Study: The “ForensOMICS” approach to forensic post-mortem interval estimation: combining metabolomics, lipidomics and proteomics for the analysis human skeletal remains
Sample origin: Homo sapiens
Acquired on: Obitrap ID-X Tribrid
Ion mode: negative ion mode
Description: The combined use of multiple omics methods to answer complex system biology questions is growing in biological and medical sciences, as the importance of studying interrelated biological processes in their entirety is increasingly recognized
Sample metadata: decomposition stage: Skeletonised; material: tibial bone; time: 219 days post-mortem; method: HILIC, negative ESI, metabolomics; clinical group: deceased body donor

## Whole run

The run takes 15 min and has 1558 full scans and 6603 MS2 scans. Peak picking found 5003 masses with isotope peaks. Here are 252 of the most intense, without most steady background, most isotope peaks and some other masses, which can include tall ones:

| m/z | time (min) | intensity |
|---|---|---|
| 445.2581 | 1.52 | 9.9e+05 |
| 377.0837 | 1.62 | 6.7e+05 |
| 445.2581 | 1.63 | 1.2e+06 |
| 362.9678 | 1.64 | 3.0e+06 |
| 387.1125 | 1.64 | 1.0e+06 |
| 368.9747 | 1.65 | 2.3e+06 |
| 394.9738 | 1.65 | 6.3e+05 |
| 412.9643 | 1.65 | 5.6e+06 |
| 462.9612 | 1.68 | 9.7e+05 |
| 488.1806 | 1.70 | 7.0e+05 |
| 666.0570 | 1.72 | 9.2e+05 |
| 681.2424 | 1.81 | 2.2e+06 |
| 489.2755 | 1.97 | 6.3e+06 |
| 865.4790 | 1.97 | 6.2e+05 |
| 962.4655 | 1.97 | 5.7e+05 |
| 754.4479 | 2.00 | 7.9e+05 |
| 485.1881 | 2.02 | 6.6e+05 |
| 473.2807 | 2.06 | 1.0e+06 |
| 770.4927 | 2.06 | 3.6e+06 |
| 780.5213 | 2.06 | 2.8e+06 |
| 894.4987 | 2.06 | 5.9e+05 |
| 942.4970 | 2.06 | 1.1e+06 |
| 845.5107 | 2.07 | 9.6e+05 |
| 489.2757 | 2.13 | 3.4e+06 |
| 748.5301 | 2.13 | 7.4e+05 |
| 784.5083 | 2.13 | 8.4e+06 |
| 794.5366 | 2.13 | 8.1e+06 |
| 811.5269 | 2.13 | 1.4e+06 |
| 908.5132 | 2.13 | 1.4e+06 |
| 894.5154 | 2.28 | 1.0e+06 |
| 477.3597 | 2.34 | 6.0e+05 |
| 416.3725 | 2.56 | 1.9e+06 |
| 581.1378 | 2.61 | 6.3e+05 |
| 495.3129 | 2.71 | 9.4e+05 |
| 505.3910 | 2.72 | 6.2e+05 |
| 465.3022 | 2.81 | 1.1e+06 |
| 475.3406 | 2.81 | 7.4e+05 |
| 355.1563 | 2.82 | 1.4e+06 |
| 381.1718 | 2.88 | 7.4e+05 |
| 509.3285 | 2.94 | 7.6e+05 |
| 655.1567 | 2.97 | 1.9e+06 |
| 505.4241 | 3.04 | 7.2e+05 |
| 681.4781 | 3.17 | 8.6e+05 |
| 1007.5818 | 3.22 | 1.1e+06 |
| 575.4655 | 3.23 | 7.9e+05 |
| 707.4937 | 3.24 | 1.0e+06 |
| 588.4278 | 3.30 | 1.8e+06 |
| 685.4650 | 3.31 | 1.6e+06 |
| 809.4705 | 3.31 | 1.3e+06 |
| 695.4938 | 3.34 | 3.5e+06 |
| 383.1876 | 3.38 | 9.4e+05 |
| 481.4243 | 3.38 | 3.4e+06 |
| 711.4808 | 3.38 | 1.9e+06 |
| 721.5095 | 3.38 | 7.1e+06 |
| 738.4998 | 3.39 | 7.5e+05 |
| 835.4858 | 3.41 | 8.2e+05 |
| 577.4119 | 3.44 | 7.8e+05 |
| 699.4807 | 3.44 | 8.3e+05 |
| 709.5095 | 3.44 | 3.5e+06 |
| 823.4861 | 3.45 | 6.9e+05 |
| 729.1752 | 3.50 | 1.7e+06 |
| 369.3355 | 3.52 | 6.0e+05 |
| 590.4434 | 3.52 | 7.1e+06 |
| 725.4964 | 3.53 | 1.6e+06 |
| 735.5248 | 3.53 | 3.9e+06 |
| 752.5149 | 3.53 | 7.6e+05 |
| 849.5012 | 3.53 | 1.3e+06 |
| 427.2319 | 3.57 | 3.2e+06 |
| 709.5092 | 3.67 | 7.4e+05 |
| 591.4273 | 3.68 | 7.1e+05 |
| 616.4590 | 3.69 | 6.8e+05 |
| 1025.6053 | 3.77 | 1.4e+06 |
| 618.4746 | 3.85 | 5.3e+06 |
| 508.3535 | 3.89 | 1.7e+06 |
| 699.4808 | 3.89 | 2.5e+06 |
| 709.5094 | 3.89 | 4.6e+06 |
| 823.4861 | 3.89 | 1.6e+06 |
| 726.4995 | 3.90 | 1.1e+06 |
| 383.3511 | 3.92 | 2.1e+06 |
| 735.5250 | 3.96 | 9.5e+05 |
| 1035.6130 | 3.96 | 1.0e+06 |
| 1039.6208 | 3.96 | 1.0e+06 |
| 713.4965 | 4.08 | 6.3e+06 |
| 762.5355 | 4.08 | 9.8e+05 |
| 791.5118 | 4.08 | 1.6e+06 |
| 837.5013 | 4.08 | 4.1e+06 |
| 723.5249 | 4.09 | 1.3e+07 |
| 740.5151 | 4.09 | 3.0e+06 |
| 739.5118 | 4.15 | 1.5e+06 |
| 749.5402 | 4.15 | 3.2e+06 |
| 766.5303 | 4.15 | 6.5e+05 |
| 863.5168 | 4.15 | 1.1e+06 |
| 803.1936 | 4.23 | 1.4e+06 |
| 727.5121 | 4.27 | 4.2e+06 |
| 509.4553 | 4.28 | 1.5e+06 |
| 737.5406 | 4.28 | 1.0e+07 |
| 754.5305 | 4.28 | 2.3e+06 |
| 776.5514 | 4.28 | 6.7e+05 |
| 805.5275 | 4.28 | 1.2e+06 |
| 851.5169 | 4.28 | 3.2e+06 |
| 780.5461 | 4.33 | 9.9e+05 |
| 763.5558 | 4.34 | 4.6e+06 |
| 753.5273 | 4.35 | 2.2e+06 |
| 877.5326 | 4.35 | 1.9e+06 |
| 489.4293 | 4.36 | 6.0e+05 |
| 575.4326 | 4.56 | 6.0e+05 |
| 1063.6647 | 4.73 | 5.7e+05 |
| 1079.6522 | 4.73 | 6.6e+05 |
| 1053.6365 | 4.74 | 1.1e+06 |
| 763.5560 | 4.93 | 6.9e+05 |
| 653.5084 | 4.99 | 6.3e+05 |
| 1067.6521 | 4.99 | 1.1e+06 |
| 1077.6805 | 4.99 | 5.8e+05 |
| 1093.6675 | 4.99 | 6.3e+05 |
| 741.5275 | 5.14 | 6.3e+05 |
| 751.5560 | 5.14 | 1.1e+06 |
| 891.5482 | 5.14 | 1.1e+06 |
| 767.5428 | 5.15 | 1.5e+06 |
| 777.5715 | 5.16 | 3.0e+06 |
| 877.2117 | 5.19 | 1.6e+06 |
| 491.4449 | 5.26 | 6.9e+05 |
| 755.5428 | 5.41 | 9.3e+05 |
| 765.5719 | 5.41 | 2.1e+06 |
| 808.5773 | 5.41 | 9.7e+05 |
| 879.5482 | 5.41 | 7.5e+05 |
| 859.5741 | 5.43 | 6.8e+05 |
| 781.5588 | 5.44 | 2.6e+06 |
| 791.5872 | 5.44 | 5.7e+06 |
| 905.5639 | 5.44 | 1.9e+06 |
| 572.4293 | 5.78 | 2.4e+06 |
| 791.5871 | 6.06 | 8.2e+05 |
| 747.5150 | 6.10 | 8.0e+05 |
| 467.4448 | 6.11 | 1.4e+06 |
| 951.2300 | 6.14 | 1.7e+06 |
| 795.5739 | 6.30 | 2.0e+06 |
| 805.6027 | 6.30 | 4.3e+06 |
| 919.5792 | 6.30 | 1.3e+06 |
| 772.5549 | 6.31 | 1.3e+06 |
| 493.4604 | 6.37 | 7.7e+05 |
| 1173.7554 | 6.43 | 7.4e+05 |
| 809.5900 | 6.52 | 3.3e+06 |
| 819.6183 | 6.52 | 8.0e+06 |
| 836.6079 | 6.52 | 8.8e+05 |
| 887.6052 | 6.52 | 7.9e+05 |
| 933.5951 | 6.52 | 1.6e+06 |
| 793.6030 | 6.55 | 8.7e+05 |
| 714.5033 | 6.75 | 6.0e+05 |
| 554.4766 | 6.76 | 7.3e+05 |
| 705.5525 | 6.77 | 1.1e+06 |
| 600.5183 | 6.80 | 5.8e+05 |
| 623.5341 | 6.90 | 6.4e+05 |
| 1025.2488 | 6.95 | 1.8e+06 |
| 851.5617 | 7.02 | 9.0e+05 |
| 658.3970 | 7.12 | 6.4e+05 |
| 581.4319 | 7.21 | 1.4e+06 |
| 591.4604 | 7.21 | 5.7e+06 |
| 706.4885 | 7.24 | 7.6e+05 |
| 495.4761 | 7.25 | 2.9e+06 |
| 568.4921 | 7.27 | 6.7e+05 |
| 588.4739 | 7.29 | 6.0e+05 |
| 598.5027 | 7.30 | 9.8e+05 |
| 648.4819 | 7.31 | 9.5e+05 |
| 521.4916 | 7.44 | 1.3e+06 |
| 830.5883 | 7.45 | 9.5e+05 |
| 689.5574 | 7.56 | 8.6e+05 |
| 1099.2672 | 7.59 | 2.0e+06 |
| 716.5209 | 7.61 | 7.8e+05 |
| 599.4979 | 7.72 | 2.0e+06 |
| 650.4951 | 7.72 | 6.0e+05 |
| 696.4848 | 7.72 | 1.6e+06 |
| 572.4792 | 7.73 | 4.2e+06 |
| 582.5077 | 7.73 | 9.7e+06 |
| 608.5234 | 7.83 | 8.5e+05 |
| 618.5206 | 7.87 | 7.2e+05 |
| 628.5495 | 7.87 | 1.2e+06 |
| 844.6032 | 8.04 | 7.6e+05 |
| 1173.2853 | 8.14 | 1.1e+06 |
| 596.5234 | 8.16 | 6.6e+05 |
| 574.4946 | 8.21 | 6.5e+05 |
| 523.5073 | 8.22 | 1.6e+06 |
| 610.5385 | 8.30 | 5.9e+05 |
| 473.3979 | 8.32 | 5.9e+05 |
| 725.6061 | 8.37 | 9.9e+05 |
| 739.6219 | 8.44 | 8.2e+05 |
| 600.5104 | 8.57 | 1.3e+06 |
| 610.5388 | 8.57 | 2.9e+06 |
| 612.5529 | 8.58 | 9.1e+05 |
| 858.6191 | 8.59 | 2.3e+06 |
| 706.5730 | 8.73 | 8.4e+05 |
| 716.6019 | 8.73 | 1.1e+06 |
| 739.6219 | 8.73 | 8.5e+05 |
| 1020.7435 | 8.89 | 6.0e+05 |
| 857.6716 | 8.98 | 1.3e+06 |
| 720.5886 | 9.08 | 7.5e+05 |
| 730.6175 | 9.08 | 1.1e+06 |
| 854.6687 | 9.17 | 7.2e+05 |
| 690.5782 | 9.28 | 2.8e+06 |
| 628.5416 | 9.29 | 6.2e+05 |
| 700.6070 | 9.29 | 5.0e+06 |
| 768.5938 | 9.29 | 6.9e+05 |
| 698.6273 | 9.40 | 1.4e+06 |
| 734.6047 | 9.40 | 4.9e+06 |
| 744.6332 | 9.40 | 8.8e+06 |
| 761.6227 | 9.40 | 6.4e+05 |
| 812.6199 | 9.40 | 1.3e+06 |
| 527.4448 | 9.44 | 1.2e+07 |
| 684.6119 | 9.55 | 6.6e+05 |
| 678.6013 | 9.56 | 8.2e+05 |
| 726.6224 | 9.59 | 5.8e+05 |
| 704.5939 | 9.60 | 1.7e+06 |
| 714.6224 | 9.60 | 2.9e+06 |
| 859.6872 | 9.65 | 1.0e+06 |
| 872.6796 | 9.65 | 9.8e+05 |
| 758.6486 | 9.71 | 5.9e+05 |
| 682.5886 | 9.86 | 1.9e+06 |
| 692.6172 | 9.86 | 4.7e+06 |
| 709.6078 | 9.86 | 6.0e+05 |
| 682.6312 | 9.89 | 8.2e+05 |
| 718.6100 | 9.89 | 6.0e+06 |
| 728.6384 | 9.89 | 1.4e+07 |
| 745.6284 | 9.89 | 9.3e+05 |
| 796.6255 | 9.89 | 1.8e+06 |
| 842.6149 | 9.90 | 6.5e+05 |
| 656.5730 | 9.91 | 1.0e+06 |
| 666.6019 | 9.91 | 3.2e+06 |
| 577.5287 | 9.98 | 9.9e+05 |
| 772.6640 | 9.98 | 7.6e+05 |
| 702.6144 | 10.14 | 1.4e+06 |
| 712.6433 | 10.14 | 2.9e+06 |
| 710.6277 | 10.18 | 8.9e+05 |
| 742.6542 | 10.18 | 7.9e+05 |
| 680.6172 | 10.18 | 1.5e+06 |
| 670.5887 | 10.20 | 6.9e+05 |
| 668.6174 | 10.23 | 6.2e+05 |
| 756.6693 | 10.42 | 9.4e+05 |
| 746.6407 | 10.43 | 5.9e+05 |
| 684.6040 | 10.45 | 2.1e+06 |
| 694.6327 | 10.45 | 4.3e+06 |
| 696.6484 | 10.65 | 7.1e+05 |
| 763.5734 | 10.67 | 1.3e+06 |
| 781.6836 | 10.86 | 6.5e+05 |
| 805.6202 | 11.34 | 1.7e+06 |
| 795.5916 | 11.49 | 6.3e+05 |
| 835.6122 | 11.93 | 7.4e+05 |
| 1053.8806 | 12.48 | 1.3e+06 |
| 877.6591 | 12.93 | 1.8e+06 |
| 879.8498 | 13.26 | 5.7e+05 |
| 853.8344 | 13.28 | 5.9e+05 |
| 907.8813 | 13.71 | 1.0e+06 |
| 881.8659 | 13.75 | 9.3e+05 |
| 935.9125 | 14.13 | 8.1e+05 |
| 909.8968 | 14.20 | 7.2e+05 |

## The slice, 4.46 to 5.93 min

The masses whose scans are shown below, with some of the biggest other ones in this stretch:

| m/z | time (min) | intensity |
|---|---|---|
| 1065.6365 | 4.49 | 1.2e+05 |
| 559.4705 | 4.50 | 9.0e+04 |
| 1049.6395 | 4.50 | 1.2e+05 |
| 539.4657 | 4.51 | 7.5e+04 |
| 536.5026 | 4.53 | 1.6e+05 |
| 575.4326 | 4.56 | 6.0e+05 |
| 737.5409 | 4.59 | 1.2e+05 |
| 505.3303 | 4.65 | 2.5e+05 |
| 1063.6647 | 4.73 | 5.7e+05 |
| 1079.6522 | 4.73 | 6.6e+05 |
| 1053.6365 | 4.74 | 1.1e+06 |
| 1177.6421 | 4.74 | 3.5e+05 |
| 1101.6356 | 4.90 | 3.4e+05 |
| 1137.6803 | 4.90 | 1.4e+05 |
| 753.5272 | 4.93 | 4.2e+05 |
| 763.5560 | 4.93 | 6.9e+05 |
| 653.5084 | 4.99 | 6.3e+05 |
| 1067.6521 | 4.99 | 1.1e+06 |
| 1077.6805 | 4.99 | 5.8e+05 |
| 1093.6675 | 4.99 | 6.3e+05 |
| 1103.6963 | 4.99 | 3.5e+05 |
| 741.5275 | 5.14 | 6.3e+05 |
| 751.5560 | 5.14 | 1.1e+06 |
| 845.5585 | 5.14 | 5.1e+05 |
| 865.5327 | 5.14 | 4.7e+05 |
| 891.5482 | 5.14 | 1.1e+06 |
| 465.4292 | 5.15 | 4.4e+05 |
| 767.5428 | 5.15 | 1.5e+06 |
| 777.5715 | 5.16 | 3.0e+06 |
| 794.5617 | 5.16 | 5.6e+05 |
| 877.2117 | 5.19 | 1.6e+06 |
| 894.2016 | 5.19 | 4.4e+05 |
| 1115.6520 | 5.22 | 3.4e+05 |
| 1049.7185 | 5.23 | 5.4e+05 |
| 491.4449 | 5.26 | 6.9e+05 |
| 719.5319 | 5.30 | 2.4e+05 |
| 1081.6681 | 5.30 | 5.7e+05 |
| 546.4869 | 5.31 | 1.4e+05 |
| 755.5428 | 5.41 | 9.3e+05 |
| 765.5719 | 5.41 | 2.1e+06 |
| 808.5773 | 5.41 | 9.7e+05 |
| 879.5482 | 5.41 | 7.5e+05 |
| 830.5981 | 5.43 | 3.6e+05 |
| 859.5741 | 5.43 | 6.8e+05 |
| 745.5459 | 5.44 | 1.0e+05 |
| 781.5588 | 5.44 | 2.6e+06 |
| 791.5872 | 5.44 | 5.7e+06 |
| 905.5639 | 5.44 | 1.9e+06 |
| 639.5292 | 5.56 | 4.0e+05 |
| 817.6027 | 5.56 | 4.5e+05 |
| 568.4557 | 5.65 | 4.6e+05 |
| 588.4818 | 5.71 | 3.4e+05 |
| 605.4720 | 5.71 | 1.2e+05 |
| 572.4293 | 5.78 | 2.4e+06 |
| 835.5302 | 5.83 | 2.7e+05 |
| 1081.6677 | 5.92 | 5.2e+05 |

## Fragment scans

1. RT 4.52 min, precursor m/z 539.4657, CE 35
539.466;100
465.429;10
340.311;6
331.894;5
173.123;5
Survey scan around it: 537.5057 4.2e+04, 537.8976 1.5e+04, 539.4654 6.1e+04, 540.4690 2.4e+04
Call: Ion formula probably C33H63O5-.

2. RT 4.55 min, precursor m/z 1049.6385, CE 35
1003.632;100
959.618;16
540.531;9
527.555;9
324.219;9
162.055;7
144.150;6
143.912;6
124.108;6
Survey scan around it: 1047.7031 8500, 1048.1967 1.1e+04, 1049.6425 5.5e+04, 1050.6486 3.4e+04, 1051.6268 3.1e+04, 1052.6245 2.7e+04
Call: Mass differences fit CH2O2 to 1003.632. Formula: undetermined. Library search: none.

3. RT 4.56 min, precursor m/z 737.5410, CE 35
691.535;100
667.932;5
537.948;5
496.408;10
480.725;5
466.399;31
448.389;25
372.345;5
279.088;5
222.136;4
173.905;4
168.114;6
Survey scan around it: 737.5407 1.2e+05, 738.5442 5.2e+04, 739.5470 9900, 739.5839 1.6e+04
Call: Ion formula probably C40H73N4O8-. Estimated probability 0.80.
Assigned peaks: 168.114 = C8H14N3O-; 372.345 = C22H46NO3-; 448.389 = C27H50N3O2-; 466.399 = C27H52N3O3-; 496.408 = C28H54N3O4-; 691.535 = C39H71N4O6- (CH2O2 lost)

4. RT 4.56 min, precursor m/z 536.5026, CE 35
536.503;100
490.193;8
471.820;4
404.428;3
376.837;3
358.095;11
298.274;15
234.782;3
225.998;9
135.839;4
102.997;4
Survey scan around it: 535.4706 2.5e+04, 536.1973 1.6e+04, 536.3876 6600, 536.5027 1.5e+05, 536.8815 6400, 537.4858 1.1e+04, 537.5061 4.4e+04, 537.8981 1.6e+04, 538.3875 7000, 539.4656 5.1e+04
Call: C34H66NO3-; most likely C34H67NO3 as [M-H]-. No structure assigned.

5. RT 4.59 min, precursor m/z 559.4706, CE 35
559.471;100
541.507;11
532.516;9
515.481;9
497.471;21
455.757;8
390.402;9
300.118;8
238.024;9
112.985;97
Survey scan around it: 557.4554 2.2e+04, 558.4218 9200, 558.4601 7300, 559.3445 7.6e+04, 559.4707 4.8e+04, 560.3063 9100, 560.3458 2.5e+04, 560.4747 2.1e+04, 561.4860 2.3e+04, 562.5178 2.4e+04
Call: C36H63O4-; most likely C36H64O4 as [M-H]-. No structure assigned. The spectrum may be mixed.

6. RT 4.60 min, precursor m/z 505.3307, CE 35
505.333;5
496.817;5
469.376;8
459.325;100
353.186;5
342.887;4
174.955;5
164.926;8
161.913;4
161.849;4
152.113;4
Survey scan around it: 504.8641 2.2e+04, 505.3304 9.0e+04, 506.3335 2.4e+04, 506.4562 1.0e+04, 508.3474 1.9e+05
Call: Composition C33H45O4-; not identified further. This scan alone may not settle the call. Estimated probability 0.94.
Assigned peaks: 459.325 = C32H43O2- (CH2O2 lost); 505.333 = C33H45O4- (precursor)

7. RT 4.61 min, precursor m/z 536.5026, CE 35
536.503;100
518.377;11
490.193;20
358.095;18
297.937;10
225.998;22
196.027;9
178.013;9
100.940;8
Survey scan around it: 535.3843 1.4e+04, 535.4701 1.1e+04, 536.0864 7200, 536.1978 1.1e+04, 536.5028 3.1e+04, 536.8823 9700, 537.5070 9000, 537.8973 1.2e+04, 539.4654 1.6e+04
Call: Ion formula probably C34H66NO3-. This scan alone may not settle the call.

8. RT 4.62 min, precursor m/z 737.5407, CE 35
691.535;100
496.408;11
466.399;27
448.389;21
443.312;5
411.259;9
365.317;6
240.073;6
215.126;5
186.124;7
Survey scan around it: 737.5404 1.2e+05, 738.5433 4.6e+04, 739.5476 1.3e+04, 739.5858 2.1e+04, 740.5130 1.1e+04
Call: Ion formula probably C40H73N4O8-. Estimated probability 0.80.
Assigned peaks: 186.124 = C8H16N3O2-; 240.073 = C7H14NO8-; 411.259 = C20H35N4O5-; 448.389 = C27H50N3O2-; 466.399 = C27H52N3O3-; 496.408 = C28H54N3O4-; 691.535 = C39H71N4O6- (CH2O2 lost)

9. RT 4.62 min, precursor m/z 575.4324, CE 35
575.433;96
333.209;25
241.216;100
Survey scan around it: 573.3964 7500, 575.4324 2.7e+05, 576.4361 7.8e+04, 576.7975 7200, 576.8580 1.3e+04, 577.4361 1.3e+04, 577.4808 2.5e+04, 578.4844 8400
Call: Ion formula probably C35H59O6-. This scan alone may not settle the call. Estimated probability 0.88.
Assigned peaks: 241.216 = C15H29O2-; 575.433 = C35H59O6- (precursor)

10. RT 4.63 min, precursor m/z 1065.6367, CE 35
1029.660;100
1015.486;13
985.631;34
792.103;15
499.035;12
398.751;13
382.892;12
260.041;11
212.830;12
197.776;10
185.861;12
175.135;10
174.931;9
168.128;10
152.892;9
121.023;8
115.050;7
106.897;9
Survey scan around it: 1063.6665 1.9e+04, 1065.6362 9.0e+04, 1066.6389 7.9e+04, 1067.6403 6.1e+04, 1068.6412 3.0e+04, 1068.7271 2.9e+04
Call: Mass differences fit HCl to 1029.660. Formula: undetermined. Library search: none.

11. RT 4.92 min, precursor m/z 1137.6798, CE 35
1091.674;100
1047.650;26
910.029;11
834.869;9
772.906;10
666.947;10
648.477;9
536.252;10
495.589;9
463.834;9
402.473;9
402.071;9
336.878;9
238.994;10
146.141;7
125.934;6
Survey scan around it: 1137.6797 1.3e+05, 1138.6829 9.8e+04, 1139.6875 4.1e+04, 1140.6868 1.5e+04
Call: Mass differences fit CH2O2 to 1091.674. Formula: undetermined. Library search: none.

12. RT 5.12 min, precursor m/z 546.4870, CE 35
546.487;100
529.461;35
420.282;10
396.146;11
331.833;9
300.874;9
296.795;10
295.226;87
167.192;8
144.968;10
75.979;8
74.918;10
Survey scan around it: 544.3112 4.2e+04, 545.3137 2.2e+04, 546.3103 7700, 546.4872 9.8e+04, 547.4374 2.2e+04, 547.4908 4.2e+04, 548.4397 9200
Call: Mass differences fit NH3 to 529.461. Candidate ion formulas, none certain: C35H64NO3-, score 0.34. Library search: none.

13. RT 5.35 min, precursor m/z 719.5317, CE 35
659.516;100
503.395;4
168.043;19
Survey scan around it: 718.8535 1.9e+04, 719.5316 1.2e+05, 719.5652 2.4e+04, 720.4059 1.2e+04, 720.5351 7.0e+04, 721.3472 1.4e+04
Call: sphingomyelin; SM 32:1;O2; C37H75N2O6P; [M+HCOO]-.

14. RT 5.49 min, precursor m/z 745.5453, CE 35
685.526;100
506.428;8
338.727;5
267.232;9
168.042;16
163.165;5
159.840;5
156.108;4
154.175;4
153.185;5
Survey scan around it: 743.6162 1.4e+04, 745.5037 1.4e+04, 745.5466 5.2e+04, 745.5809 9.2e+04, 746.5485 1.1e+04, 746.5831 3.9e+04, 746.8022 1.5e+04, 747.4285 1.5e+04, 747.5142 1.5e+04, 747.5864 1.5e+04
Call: [M+HCOO]- of SM 34:2;O2, C39H77N2O6P. Estimated probability 0.94.
Assigned peaks: 168.042 = C4H11NO4P-; 267.232 = C17H31O2-; 685.526 = C38H74N2O6P- (C2H4O2 lost)

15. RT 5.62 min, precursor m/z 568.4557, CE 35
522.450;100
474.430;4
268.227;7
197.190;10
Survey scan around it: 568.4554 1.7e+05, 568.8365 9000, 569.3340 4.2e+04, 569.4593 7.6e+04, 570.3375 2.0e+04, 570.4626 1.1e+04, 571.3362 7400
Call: Composition C33H62NO6-; not identified further. Estimated probability 1.00.
Assigned peaks: 197.190 = C13H25O-; 268.227 = C16H30NO2-; 474.430 = C31H56NO2- (C2H6O4 lost); 522.450 = C32H60NO4- (CH2O2 lost)

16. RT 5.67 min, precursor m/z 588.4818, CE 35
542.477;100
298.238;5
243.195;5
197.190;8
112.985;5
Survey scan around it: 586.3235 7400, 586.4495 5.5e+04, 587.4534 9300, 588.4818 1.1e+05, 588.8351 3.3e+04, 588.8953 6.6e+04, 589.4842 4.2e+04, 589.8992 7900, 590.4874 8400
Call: Composition C33H66NO7-; not identified further. Estimated probability 1.00.
Assigned peaks: 197.190 = C13H25O-; 243.195 = C14H27O3-; 298.238 = C17H32NO3-; 542.477 = C32H64NO5- (CH2O2 lost)

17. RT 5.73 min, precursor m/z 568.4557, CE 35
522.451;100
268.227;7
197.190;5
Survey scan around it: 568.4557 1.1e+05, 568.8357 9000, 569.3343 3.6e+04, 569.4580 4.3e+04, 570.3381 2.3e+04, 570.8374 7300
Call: Composition C33H62NO6-; not identified further. Estimated probability 1.00.
Assigned peaks: 197.190 = C13H25O-; 268.227 = C16H30NO2-; 522.451 = C32H60NO4- (CH2O2 lost)

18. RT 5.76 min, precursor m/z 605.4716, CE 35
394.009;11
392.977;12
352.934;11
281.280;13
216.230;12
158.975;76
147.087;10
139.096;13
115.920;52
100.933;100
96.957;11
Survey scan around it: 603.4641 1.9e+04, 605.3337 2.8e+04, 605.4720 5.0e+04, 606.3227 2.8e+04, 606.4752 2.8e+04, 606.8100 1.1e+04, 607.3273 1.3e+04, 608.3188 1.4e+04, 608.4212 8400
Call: Ion formula probably C37H63O6-. What was isolated is the M+2 isotope of that ion.

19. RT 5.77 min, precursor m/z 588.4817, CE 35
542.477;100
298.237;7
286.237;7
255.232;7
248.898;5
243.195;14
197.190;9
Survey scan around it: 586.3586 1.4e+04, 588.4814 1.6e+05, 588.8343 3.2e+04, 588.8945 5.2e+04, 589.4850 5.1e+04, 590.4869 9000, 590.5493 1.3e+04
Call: Composition C33H66NO7-; not identified further. Estimated probability 1.00.
Assigned peaks: 197.190 = C13H25O-; 243.195 = C14H27O3-; 255.232 = C16H31O2-; 286.237 = C16H32NO3-; 298.237 = C17H32NO3-; 542.477 = C32H64NO5- (CH2O2 lost)

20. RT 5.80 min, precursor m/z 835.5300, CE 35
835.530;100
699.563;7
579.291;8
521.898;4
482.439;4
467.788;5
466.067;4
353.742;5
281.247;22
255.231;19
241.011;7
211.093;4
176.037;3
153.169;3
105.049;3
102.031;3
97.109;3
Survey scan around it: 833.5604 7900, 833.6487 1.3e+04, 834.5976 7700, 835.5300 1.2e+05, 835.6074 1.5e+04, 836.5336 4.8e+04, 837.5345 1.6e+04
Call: phosphatidylinositol; PI 16:0_18:1; C43H81O13P; [M-H]-.
Assigned peaks: 241.011 = C6H10O8P-; 255.231 = C16H31O2-; 281.247 = C18H33O2-; 579.291 = C27H48O11P-; 835.530 = C43H80O13P- (precursor)

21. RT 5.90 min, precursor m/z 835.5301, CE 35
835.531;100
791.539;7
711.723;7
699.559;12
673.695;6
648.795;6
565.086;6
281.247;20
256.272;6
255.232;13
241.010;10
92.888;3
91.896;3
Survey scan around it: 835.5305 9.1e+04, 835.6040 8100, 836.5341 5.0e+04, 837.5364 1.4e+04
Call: The fragments point to phosphatidylinositol: PI 16:0_18:1, C43H81O13P, [M-H]-. Chain lengths come from the fragments; sn-positions and double-bond positions are open.
Assigned peaks: 241.010 = C6H10O8P-; 255.232 = C16H31O2-; 281.247 = C18H33O2-; 791.539 = C42H80O11P- (CO2 lost); 835.531 = C43H80O13P- (precursor)

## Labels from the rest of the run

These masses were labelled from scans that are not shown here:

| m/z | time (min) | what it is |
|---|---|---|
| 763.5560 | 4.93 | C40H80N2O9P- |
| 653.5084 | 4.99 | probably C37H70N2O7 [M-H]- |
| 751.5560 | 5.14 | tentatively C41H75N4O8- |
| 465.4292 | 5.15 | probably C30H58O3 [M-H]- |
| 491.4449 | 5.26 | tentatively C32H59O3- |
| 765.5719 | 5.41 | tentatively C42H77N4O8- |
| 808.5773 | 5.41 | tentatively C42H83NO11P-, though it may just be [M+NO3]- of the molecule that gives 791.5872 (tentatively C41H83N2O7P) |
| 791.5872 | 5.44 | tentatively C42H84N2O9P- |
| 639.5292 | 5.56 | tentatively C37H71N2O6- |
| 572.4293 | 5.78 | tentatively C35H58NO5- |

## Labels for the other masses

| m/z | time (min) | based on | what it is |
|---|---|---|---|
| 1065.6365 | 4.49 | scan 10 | unknown |
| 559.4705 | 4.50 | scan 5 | probably C36H64O4 [M-H]- (the spectrum may be mixed) |
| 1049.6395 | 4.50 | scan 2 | unknown |
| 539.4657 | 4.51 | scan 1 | tentatively C33H63O5- |
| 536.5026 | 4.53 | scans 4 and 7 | probably C34H67NO3 [M-H]- |
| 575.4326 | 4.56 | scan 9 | tentatively C35H59O6- |
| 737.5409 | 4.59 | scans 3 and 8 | tentatively C40H73N4O8- |
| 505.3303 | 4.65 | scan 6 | probably C33H45O4- |
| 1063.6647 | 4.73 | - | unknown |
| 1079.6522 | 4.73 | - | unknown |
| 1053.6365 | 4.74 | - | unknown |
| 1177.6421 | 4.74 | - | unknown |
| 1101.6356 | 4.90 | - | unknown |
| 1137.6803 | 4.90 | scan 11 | unknown |
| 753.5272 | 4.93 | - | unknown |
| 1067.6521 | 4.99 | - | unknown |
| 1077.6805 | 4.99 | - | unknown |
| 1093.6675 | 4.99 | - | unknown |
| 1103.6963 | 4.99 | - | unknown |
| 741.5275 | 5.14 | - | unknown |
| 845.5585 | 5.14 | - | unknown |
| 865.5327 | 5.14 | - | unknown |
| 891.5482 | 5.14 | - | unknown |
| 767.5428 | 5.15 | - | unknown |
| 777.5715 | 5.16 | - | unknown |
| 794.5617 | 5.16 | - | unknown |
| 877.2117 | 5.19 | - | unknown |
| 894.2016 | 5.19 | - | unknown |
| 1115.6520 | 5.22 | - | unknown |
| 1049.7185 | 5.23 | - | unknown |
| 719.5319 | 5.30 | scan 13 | SM 32:1;O2, C37H75N2O6P [M+HCOO]- |
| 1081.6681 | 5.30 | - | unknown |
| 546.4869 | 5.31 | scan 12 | unknown |
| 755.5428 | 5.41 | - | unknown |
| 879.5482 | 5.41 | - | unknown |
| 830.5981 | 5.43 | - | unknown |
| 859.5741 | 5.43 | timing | probably [M+HCOO+HCOONa]- of the molecule that gives 791.5872 (tentatively C41H83N2O7P) |
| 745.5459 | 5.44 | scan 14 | SM 34:2;O2, C39H77N2O6P [M+HCOO]- |
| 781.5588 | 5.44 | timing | probably [M+Cl]- of the molecule that gives 791.5872 (tentatively C41H83N2O7P) |
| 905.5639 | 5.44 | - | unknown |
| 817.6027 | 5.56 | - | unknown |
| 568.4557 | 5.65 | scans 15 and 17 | C33H62NO6- |
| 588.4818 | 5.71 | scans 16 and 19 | C33H66NO7- |
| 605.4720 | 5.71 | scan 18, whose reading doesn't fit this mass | unknown |
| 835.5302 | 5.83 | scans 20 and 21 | PI 16:0_18:1, C43H81O13P [M-H]- |
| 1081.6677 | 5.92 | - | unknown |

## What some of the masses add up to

- At 5.44 min, 3 masses probably come from one molecule, C41H83N2O7P: 791.5872 [M+HCOO]-, 781.5588 [M+Cl]- and 859.5741 [M+HCOO+HCOONa]-.